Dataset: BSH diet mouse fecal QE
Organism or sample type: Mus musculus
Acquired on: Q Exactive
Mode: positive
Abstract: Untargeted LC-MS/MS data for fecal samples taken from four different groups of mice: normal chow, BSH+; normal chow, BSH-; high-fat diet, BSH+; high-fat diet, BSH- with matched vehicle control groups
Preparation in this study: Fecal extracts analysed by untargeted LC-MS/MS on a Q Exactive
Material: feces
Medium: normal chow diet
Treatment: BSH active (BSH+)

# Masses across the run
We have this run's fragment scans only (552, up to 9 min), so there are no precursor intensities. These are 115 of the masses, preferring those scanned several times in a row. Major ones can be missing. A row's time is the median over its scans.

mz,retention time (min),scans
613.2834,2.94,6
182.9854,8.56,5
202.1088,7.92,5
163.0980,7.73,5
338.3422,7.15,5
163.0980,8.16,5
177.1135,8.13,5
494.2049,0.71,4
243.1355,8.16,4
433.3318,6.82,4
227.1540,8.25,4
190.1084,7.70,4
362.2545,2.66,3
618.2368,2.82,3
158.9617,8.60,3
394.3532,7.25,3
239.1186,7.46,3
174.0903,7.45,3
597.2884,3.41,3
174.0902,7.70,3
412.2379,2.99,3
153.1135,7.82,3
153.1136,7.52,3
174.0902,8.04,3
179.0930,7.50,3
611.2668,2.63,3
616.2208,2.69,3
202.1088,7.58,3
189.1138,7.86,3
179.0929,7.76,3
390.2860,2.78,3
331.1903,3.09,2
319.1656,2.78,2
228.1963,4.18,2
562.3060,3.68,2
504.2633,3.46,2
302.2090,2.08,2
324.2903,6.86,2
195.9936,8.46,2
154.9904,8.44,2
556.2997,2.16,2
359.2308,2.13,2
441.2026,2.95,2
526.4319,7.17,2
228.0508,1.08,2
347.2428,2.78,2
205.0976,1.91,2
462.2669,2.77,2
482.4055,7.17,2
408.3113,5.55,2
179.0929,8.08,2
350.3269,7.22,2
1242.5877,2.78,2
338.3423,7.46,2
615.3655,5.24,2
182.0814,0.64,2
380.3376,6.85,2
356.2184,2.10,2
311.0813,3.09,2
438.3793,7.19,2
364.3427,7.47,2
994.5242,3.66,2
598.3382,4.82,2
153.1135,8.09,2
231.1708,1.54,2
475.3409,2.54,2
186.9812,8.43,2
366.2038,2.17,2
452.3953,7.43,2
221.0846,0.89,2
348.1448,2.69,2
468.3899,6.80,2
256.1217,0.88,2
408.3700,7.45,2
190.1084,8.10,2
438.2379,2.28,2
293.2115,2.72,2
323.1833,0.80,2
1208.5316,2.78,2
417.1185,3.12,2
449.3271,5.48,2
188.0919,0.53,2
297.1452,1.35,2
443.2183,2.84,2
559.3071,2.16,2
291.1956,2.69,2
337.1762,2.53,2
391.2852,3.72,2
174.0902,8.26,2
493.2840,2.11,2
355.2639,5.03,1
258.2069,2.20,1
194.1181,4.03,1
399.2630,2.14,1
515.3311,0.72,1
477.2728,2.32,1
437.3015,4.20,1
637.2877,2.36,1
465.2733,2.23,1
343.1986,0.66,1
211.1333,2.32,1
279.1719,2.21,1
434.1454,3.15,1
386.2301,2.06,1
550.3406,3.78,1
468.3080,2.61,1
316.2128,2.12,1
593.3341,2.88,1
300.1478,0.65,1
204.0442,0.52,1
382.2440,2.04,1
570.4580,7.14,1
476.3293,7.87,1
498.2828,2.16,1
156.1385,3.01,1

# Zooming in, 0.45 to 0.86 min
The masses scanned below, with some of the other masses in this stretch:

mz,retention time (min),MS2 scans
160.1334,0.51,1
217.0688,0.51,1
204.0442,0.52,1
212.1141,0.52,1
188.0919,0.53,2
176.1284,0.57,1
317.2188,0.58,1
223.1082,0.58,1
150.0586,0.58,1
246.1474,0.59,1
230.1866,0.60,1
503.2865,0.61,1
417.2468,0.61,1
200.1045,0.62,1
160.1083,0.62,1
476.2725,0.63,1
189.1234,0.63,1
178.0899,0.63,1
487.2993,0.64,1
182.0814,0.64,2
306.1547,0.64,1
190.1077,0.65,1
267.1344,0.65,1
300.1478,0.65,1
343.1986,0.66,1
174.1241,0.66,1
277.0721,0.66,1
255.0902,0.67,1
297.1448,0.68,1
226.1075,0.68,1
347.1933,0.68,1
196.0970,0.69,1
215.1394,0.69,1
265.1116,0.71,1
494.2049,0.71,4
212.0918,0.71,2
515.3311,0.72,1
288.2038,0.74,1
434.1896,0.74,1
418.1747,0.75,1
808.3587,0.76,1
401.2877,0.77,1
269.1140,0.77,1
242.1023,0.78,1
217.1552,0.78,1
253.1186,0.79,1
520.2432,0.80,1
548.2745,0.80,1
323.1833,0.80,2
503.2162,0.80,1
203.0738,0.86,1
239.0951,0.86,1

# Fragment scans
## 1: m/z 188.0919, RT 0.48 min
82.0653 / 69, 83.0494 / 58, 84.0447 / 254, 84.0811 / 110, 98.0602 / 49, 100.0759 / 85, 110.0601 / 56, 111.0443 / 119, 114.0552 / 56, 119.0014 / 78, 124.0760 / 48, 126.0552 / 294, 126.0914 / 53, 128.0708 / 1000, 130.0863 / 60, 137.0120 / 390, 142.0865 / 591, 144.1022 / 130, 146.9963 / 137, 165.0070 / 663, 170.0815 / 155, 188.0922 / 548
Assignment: C8H14NO4+; most likely C8H13NO4 as [M+H]+. No structure assigned.
Peak assignments:
188.0922: precursor
170.0815: C8H12NO3+ loss of H2O
144.1022: C7H14NO2+ loss of CO2
142.0865: C7H12NO2+ loss of CH2O2
130.0863: C6H12NO2+ loss of C2H2O2
128.0708: C6H10NO2+ loss of C2H4O2
126.0914: C7H12NO+ loss of CH2O3
126.0552: C6H8NO2+ loss of C2H6O2
124.0760: C7H10NO+ loss of CH2O2 + H2O
114.0552: C5H8NO2+ loss of C3H6O2
111.0443: C6H7O2+ loss of C2H7NO2
110.0601: C6H8NO+ loss of C2H6O3
100.0759: C5H10NO+ loss of C3H4O3
98.0602: C5H8NO+ loss of C3H6O3
84.0811: C5H10N+
84.0447: C4H6NO+
83.0494: C5H7O+
82.0653: C5H8N+

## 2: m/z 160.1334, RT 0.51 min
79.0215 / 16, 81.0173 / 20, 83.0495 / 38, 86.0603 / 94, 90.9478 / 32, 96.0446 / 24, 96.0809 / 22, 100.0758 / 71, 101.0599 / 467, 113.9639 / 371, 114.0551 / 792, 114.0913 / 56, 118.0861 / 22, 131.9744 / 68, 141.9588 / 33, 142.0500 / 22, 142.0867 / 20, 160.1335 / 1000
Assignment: The ion is C8H18NO2+.

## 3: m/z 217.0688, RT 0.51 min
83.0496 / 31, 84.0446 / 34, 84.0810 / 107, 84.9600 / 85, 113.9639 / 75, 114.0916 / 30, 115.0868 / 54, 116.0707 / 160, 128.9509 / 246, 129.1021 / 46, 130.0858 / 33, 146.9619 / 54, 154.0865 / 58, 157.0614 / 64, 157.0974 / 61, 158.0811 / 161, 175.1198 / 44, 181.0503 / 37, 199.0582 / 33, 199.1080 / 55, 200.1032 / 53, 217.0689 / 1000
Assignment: Neutral losses: H2O to 199.0582. Small ions: 157.0614 C6H9N2O3+, 84.0446 C4H6NO+.

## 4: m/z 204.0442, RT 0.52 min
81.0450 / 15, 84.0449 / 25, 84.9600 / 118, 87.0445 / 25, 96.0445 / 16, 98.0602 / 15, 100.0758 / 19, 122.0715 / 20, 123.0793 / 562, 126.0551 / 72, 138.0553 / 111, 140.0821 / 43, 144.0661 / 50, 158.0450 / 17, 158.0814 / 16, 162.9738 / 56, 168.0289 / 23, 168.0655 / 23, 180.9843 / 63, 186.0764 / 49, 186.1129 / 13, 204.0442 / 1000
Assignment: Small ions: 144.0661 C6H10NO3+, 140.0821 C6H10N3O+, 138.0553 C7H8NO2+, 126.0551 C6H8NO2+. Tentative formulas, best first: C6H10N3O3S+ 0.17.

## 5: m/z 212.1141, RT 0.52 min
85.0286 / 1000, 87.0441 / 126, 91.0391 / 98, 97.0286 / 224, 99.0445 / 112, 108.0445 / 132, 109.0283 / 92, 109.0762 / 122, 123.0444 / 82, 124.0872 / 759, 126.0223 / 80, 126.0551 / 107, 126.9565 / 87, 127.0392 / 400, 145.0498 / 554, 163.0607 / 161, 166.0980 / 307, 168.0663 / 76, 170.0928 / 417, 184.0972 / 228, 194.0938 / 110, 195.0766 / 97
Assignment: Tentatively Methyl beta-galactoside, COC1OC(CO)C(O)C(O)C1O or a related isomer (C7H14O6, [M+NH4]+). A better scan would help confirm this.
Peak assignments:
163.0607: C6H11O5+
145.0498: C6H9O4+
127.0392: C6H7O3+
123.0444: C7H7O2+
109.0283: C6H5O2+
99.0445: C5H7O2+
97.0286: C5H5O2+
91.0391: C3H7O3+
87.0441: C4H7O2+
85.0286: C4H5O2+

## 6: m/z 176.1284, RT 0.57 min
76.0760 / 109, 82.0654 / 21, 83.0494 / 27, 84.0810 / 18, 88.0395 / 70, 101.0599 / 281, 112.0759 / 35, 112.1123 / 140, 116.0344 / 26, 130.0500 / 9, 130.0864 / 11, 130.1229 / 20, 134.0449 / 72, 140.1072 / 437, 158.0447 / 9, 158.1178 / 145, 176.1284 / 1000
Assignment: [M+H]+ of C8H17NO3; best candidate, uncertain: 5-(2-hydroxypropylamino)pentanoic acid, CC(O)CNCCCCC(=O)O.
Peak assignments:
176.1284: precursor
158.1178: C8H16NO2+ loss of H2O
140.1072: C8H14NO+ loss of 2 H2O
130.1229: C7H16NO+ loss of CH2O2
112.1123: C7H14N+ loss of CH2O2 + H2O
112.0759: C6H10NO+
101.0599: C5H9O2+ loss of C3H9NO
88.0395: C3H6NO2+ loss of C5H12O
84.0810: C5H10N+ loss of C3H8O3
83.0494: C5H7O+
82.0654: C5H8N+
76.0760: C3H10NO+
Candidates for C8H17NO3 [M+H]+, with the chance of each:
5-(2-hydroxypropylamino)pentanoic acid, CC(O)CNCCCCC(=O)O 0.62
other 0.38

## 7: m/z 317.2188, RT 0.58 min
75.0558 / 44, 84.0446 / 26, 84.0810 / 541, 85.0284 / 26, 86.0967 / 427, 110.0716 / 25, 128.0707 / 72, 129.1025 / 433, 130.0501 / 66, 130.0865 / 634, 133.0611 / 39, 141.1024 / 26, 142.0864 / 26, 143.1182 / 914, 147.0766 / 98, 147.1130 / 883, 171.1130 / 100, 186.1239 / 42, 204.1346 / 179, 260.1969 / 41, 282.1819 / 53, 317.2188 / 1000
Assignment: Tentatively glycylisoleucyllysine, CCC(C)C(NC(=O)CN)C(=O)NC(CCCCN)C(=O)O or a related isomer (C14H28N4O4, [M+H]+). Likely class: Polypeptides.
Peak assignments:
317.2188: precursor
282.1819: C14H24N3O3+ loss of H2O + NH3
260.1969: C12H26N3O3+ loss of C2H3NO
204.1346: C8H18N3O3+
186.1239: C8H16N3O2+
171.1130: C8H15N2O2+
147.1130: C6H15N2O2+
147.0766: C5H11N2O3+
143.1182: C7H15N2O+
133.0611: C4H9N2O3+
130.0865: C6H12NO2+
130.0501: C5H8NO3+
129.1025: C6H13N2O+
128.0707: C6H10NO2+
86.0967: C5H12N+
84.0810: C5H10N+
75.0558: C2H7N2O+
Candidates for C14H28N4O4 [M+H]+, with the chance of each:
glycylisoleucyllysine, CCC(C)C(NC(=O)CN)C(=O)NC(CCCCN)C(=O)O 0.09
glycylleucyllysine, CC(C)CC(NC(=O)CN)C(=O)NC(CCCCN)C(=O)O 0.04
other 0.87

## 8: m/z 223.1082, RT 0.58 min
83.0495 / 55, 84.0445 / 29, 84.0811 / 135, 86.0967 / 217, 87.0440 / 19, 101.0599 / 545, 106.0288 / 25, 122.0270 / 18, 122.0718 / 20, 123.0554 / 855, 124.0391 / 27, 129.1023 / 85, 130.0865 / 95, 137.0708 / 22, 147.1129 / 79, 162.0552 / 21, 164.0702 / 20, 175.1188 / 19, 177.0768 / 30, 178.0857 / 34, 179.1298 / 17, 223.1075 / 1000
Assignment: [M]+ of C11H15N2O3; best candidate, uncertain: 5-(3-carbamoylpyridin-1-ium-1-yl)pentanoic acid, NC(=O)c1ccc[n+](CCCCC(=O)O)c1.
Peak assignments:
223.1075: precursor
130.0865: C6H12NO2+ loss of C5H3NO
123.0554: C6H7N2O+
101.0599: C5H9O2+
86.0967: C5H12N+
84.0811: C5H10N+
83.0495: C5H7O+
Candidates for C11H15N2O3 [M]+, with the chance of each:
5-(3-carbamoylpyridin-1-ium-1-yl)pentanoic acid, NC(=O)c1ccc[n+](CCCCC(=O)O)c1 0.51
1-[5-(hydroxymethyl)oxolan-2-yl]pyridin-1-ium-3-carboxamide, NC(=O)c1ccc[n+](C2CCC(CO)O2)c1 0.04
other 0.45

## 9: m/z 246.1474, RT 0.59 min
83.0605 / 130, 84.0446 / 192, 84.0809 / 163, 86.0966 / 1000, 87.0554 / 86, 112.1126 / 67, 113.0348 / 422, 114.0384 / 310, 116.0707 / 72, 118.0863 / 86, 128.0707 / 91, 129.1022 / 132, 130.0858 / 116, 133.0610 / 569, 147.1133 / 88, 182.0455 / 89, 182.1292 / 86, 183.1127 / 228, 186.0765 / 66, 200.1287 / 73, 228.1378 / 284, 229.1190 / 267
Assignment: C10H20N3O4+; most likely C10H19N3O4 as [M+H]+. No structure assigned.
Peak assignments:
229.1190: C10H17N2O4+ loss of NH3
186.0765: C8H12NO4+ loss of C2H8N2
183.1127: C9H15N2O2+ loss of CH5NO2
182.1292: C9H16N3O+ loss of CH2O2 + H2O
147.1133: C6H15N2O2+ loss of C4H5NO2
133.0610: C4H9N2O3+
130.0858: C6H12NO2+
129.1022: C6H13N2O+
128.0707: C6H10NO2+
118.0863: C5H12NO2+
116.0707: C5H10NO2+
113.0348: C4H5N2O2+
112.1126: C7H14N+
87.0554: C3H7N2O+
86.0966: C5H12N+
84.0809: C5H10N+
84.0446: C4H6NO+
83.0605: C4H7N2+

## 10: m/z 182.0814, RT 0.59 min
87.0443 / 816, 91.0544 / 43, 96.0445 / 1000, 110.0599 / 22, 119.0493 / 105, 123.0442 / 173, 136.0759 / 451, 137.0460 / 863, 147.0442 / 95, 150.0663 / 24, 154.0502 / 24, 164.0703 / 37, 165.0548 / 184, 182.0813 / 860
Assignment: [M+H]+ of C9H11NO3; best candidate, uncertain: Tyrosine, NC(Cc1ccc(O)cc1)C(=O)O.
Peak assignments:
182.0813: precursor
165.0548: C9H9O3+ loss of NH3
147.0442: C9H7O2+ loss of H2O + NH3
136.0759: C8H10NO+ loss of CH2O2
123.0442: C7H7O2+ loss of C2H5NO
119.0493: C8H7O+ loss of CH5NO2
96.0445: C5H6NO+ loss of C4H6O2
91.0544: C7H7+ loss of C2H5NO3
87.0443: C4H7O2+ loss of C5H5NO
Candidates for C9H11NO3 [M+H]+, with the chance of each:
Tyrosine, NC(Cc1ccc(O)cc1)C(=O)O 0.64
other 0.36

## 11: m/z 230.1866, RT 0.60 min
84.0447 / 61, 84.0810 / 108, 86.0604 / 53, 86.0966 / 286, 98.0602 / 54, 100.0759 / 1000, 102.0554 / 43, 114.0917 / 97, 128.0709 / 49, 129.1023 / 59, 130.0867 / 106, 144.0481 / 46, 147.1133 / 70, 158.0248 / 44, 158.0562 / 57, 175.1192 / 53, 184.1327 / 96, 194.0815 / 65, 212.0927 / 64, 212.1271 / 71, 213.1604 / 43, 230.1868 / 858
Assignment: C11H24N3O2+; most likely C11H23N3O2 as [M+H]+. No structure assigned.
Peak assignments:
230.1868: precursor
213.1604: C11H21N2O2+ loss of NH3
184.1327: C10H18NO2+ loss of CH6N2
147.1133: C6H15N2O2+ loss of C5H9N
130.0867: C6H12NO2+
129.1023: C6H13N2O+
128.0709: C6H10NO2+
114.0917: C6H12NO+
102.0554: C4H8NO2+
100.0759: C5H10NO+
98.0602: C5H8NO+
86.0966: C5H12N+
86.0604: C4H8NO+
84.0810: C5H10N+
84.0447: C4H6NO+

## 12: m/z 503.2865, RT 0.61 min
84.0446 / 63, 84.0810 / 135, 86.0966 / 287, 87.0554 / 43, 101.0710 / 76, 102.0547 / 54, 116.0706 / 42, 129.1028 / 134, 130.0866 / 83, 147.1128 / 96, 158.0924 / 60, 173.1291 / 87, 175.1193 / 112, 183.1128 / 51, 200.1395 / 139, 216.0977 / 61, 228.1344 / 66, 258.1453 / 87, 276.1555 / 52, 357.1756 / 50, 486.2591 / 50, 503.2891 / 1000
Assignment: Neutral losses: NH3 to 486.2591. Tentative formulas, best first: C26H39N4O6+ 0.56. The first would be C26H38N4O6 as [M+H]+. If C26H39N4O6+: assigned ions: 486.2591 C26H36N3O6+, 276.1555 C11H22N3O5+, 258.1453 C11H20N3O4+, 228.1344 C10H18N3O3+, 216.0977 C8H14N3O4+, 200.1395 C9H18N3O2+, 183.1128 C9H15N2O2+, 175.1193 C6H15N4O2+, 173.1291 C8H17N2O2+, 158.0924 C6H12N3O2+, 147.1128 C6H15N2O2+, 130.0866 C6H12NO2+, 129.1028 C6H13N2O+, 116.0706 C5H10NO2+, 102.0547 C4H8NO2+, 101.0710 C4H9N2O+, 87.0554 C3H7N2O+, 86.0966 C5H12N+, 84.0810 C5H10N+, 84.0446 C4H6NO+.

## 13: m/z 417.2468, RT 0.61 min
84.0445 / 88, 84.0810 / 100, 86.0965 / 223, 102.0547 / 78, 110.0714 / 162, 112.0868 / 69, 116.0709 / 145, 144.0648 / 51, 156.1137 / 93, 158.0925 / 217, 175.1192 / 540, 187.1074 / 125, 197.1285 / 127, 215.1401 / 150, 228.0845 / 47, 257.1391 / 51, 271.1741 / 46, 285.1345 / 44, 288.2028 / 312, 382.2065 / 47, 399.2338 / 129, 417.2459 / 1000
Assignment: Tentatively isoleucylglutamylarginine, CCC(C)C(N)C(=O)NC(CCC(=O)O)C(=O)NC(CCCN=C(N)N)C(=O)O or a related isomer (C17H32N6O6, [M+H]+).
Peak assignments:
417.2459: precursor
288.2028: C12H26N5O3+
215.1401: C10H19N2O3+
197.1285: C10H17N2O2+
187.1074: C8H15N2O3+
175.1192: C6H15N4O2+
158.0925: C6H12N3O2+
156.1137: C7H14N3O+
116.0709: C5H10NO2+
112.0868: C5H10N3+
110.0714: C5H8N3+
102.0547: C4H8NO2+
86.0965: C5H12N+
84.0810: C5H10N+
84.0445: C4H6NO+

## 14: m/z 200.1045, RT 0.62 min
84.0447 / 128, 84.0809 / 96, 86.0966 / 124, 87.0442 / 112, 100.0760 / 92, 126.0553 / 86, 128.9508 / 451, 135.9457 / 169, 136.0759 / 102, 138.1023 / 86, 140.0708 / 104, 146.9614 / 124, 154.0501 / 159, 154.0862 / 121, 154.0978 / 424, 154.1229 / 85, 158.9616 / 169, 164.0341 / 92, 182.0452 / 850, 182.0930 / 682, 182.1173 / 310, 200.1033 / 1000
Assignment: C8H14N3O3+; most likely C8H13N3O3 as [M+H]+. No structure assigned.

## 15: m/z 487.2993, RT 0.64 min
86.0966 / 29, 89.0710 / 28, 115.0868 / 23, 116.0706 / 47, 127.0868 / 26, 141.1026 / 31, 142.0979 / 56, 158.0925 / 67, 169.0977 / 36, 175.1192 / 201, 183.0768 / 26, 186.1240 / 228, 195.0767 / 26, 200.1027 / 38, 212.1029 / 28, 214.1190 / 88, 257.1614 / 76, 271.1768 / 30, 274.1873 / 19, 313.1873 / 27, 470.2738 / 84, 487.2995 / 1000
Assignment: Tentative composition C20H39N8O6+. Likely class: Polypeptides.
Peak assignments:
487.2995: precursor
470.2738: C20H36N7O6+ loss of NH3
313.1873: C14H25N4O4+
274.1873: C11H24N5O3+
271.1768: C12H23N4O3+
257.1614: C11H21N4O3+
214.1190: C9H16N3O3+
212.1029: C9H14N3O3+
200.1027: C8H14N3O3+
195.0767: C9H11N2O3+
186.1240: C8H16N3O2+
183.0768: C8H11N2O3+
175.1192: C6H15N4O2+
169.0977: C8H13N2O2+
158.0925: C6H12N3O2+
142.0979: C6H12N3O+
141.1026: C7H13N2O+
127.0868: C6H11N2O+
116.0706: C5H10NO2+
115.0868: C5H11N2O+
89.0710: C3H9N2O+
86.0966: C5H12N+

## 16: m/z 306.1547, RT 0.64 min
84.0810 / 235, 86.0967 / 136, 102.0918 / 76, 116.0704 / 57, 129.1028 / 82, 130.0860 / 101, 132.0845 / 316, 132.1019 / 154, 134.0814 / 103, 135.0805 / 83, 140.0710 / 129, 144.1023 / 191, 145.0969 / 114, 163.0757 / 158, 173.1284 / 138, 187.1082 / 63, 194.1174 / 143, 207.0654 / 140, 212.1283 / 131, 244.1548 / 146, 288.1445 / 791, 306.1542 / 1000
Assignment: Tentatively the lipid CAR 6:1;O3 (C13H23NO7, [M+H]+). A better scan would help confirm this.
Peak assignments:
306.1542: precursor
288.1445: C13H22NO6+ loss of H2O
244.1548: C12H22NO4+ loss of CH2O3
212.1283: C11H18NO3+ loss of C2H6O4
207.0654: C11H11O4+
194.1174: C11H16NO2+
163.0757: C10H11O2+
144.1023: C7H14NO2+
140.0710: C7H10NO2+
135.0805: C9H11O+
134.0814: C5H12NO3+
132.1019: C6H14NO2+
130.0860: C6H12NO2+
116.0704: C5H10NO2+
102.0918: C5H12NO+
86.0967: C5H12N+
84.0810: C5H10N+

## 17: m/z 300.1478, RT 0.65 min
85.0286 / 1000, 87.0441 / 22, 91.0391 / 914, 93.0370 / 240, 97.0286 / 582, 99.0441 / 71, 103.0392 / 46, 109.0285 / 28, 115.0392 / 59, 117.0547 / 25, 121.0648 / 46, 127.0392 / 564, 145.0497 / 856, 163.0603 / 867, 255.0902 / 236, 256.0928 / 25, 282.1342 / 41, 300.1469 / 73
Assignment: Tentative composition C11H26NO6S+.
Peak assignments:
300.1469: precursor
255.0902: C9H19O6S+ loss of C2H7N
163.0603: C6H11O5+
145.0497: C6H9O4+
127.0392: C6H7O3+
121.0648: C8H9O+
115.0392: C5H7O3+
103.0392: C4H7O3+
99.0441: C5H7O2+
97.0286: C5H5O2+
93.0370: C3H9OS+
91.0391: C3H7O3+
85.0286: C4H5O2+

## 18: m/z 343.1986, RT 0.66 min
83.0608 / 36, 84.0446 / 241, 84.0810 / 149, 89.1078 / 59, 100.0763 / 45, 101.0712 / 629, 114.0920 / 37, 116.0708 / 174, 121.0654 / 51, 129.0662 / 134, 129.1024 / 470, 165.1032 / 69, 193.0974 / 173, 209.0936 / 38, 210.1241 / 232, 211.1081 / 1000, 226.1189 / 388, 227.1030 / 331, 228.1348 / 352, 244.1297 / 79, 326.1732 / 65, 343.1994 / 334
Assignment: Tentatively Val-Gln-Pro, CC(C)C(N)C(=O)NC(CCC(N)=O)C(=O)N1CCCC1C(=O)O or a related isomer (C15H26N4O5, [M+H]+).
Peak assignments:
343.1994: precursor
244.1297: C10H18N3O4+ loss of C5H9NO
228.1348: C10H18N3O3+
227.1030: C10H15N2O4+
226.1189: C10H16N3O3+
211.1081: C10H15N2O3+
210.1241: C10H16N3O2+
193.0974: C10H13N2O2+
165.1032: C9H13N2O+
129.1024: C6H13N2O+
129.0662: C5H9N2O2+
121.0654: C8H9O+
116.0708: C5H10NO2+
101.0712: C4H9N2O+
100.0763: C5H10NO+
89.1078: C4H13N2+
84.0810: C5H10N+
84.0446: C4H6NO+

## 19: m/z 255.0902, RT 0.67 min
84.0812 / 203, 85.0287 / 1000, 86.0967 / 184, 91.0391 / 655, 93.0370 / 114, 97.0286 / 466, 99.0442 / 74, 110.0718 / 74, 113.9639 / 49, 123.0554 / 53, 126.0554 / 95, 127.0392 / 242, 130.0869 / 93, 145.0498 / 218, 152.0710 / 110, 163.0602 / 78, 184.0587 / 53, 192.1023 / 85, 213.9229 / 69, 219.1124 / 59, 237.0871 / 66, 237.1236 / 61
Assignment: Neutral losses: C6H10O5 to 93.0370. Small ions: 152.0710 C8H10NO2+, 126.0554 C6H8NO2+, 123.0554 C6H7N2O+, 99.0442 C5H7O2+, 97.0286 C5H5O2+, 91.0391 C3H7O3+, 86.0967 C5H12N+, 85.0287 C4H5O2+, 84.0812 C5H10N+. Often a marker: 86.0967 (leucine or isoleucine immonium), 84.0812 (lysine or pipecolate immonium); isomers are possible.

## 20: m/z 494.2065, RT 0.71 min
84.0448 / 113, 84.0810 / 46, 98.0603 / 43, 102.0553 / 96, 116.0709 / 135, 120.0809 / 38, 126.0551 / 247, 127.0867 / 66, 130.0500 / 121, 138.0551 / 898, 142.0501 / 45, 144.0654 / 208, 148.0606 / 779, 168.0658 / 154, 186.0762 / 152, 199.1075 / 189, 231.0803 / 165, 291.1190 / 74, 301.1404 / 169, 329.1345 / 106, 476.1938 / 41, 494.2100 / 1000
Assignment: Tentative formulas, best first: C23H33N3O7P+ 0.53. The first would be C23H32N3O7P as [M+H]+. If C23H33N3O7P+: assigned ions: 476.1938 C23H31N3O6P+, 231.0803 C17H11O+, 199.1075 C9H15N2O3+, 186.0762 C8H12NO4+, 168.0658 C8H10NO3+, 148.0606 C5H10NO4+, 144.0654 C6H10NO3+, 142.0501 C6H8NO3+, 138.0551 C7H8NO2+, 130.0500 C5H8NO3+, 127.0867 C6H11N2O+, 126.0551 C6H8NO2+, 120.0809 C8H10N+, 116.0709 C5H10NO2+, 102.0553 C4H8NO2+, 98.0603 C5H8NO+, 84.0810 C5H10N+, 84.0448 C4H6NO+.

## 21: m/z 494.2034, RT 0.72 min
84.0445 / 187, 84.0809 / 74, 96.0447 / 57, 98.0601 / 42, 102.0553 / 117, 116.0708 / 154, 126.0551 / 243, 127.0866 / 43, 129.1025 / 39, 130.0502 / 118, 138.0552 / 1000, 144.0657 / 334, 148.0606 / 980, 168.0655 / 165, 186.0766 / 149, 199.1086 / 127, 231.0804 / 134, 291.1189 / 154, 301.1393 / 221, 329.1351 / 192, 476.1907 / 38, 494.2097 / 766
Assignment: Small ions: 144.0657 C6H10NO3+, 138.0552 C7H8NO2+, 130.0502 C5H8NO3+, 126.0551 C6H8NO2+, 116.0708 C5H10NO2+, 102.0553 C4H8NO2+, 96.0447 C5H6NO+, 84.0809 C5H10N+, 84.0445 C4H6NO+. Often a marker: 84.0445 (glutamate or glutamine fragment); isomers are possible.

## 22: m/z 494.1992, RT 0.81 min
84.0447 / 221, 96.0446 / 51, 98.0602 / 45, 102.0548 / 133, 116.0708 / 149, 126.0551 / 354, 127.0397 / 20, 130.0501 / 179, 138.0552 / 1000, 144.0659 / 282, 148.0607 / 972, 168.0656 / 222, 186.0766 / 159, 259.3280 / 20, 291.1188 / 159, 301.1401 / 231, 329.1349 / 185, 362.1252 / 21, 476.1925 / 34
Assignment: Tentatively CC(=O)NC1C(O)OC(CO)C(O)C1OC(C)C(=O)NC(C)C(=O)NC(CCC(=O)O)C(=O)O or a related isomer (C19H31N3O12, [M+H]+).
Peak assignments:
329.1349: C14H21N2O7+
301.1401: C13H21N2O6+
291.1188: C11H19N2O7+
186.0766: C8H12NO4+
168.0656: C8H10NO3+
148.0607: C5H10NO4+
144.0659: C6H10NO3+
138.0552: C7H8NO2+
130.0501: C5H8NO3+
126.0551: C6H8NO2+
116.0708: C5H10NO2+
102.0548: C4H8NO2+
98.0602: C5H8NO+
96.0446: C5H6NO+
84.0447: C4H6NO+

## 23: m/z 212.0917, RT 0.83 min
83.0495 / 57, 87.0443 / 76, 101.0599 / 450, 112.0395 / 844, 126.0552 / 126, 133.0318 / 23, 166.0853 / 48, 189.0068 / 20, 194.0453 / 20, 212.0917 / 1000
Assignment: Tentative composition C10H14NO4+. A better scan would help confirm this.
Peak assignments:
212.0917: precursor
126.0552: C6H8NO2+ loss of C4H6O2
112.0395: C5H6NO2+
101.0599: C5H9O2+
87.0443: C4H7O2+
83.0495: C5H7O+
Candidates for C10H13NO4 [M+H]+, with the chance of each:
4-(3-hydroxy-2-methyl-4-oxo-1-pyridinyl)butanoic acid, Cc1c(O)c(=O)ccn1CCCC(=O)O 0.09
4-[5-hydroxy-2-(hydroxymethyl)pyridin-1-ium-1-yl]butanoate, O=C([O-])CCC[n+]1cc(O)ccc1CO 0.03
other 0.88

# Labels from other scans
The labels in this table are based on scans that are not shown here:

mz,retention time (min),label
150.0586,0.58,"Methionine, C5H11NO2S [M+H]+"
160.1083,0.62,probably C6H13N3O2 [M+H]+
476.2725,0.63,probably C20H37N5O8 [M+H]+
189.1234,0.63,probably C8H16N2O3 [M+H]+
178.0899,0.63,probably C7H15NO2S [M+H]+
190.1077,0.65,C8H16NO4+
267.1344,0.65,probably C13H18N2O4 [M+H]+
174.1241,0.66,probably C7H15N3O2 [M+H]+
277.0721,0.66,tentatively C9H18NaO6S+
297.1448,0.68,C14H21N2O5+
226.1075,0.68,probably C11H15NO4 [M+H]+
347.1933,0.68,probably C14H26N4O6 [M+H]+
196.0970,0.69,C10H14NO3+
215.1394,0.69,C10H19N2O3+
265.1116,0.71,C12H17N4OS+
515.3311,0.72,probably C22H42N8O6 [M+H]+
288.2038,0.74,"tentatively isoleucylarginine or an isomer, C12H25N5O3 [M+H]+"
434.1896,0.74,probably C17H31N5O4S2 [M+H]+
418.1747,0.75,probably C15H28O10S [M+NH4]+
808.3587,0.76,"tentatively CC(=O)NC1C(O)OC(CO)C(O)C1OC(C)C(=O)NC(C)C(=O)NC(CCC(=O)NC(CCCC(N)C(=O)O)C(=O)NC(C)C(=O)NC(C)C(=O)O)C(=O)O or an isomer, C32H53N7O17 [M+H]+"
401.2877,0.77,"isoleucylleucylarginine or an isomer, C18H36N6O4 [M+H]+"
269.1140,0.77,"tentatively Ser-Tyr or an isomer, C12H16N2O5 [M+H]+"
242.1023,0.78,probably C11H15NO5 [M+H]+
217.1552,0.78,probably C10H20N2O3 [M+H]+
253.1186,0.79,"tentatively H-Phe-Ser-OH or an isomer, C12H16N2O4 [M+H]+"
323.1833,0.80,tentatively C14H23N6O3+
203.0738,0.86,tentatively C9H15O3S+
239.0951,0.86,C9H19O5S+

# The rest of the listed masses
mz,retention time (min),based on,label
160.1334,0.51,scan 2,probably C8H18NO2+
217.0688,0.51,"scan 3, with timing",probably [M+Na]+ of the molecule that gives 212.1141 (tentatively Methyl beta-galactoside or an isomer)
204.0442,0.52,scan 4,unknown
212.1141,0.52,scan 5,"tentatively Methyl beta-galactoside or an isomer, C7H14O6 [M+NH4]+"
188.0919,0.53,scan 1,probably C8H13NO4 [M+H]+
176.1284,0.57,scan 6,"tentatively 5-(2-hydroxypropylamino)pentanoic acid, C8H17NO3 [M+H]+"
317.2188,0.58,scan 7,"tentatively glycylisoleucyllysine or an isomer, C14H28N4O4 [M+H]+"
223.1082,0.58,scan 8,"tentatively 5-(3-carbamoylpyridin-1-ium-1-yl)pentanoic acid, C11H15N2O3 [M]+"
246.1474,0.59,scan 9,probably C10H19N3O4 [M+H]+
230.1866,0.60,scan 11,probably C11H23N3O2 [M+H]+
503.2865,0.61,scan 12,unknown
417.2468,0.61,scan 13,"tentatively isoleucylglutamylarginine or an isomer, C17H32N6O6 [M+H]+"
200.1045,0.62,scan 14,probably C8H13N3O3 [M+H]+
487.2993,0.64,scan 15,tentatively C20H39N8O6+
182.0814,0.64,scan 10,"tentatively Tyrosine, C9H11NO3 [M+H]+"
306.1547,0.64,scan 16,"tentatively CAR 6:1;O3, C13H23NO7 [M+H]+"
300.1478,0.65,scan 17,tentatively C11H26NO6S+
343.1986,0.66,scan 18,"tentatively Val-Gln-Pro or an isomer, C15H26N4O5 [M+H]+"
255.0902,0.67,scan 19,unknown
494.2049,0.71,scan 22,"tentatively CC(=O)NC1C(O)OC(CO)C(O)C1OC(C)C(=O)NC(C)C(=O)NC(CCC(=O)O)C(=O)O or an isomer, C19H31N3O12 [M+H]+"
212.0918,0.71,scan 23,tentatively C10H14NO4+
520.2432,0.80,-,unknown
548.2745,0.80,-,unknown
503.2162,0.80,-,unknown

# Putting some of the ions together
- At 0.52 min, 2 masses probably come from one molecule, tentatively Methyl beta-galactoside or an isomer (C7H14O6): 212.1141 [M+NH4]+ and 217.0688 [M+Na]+.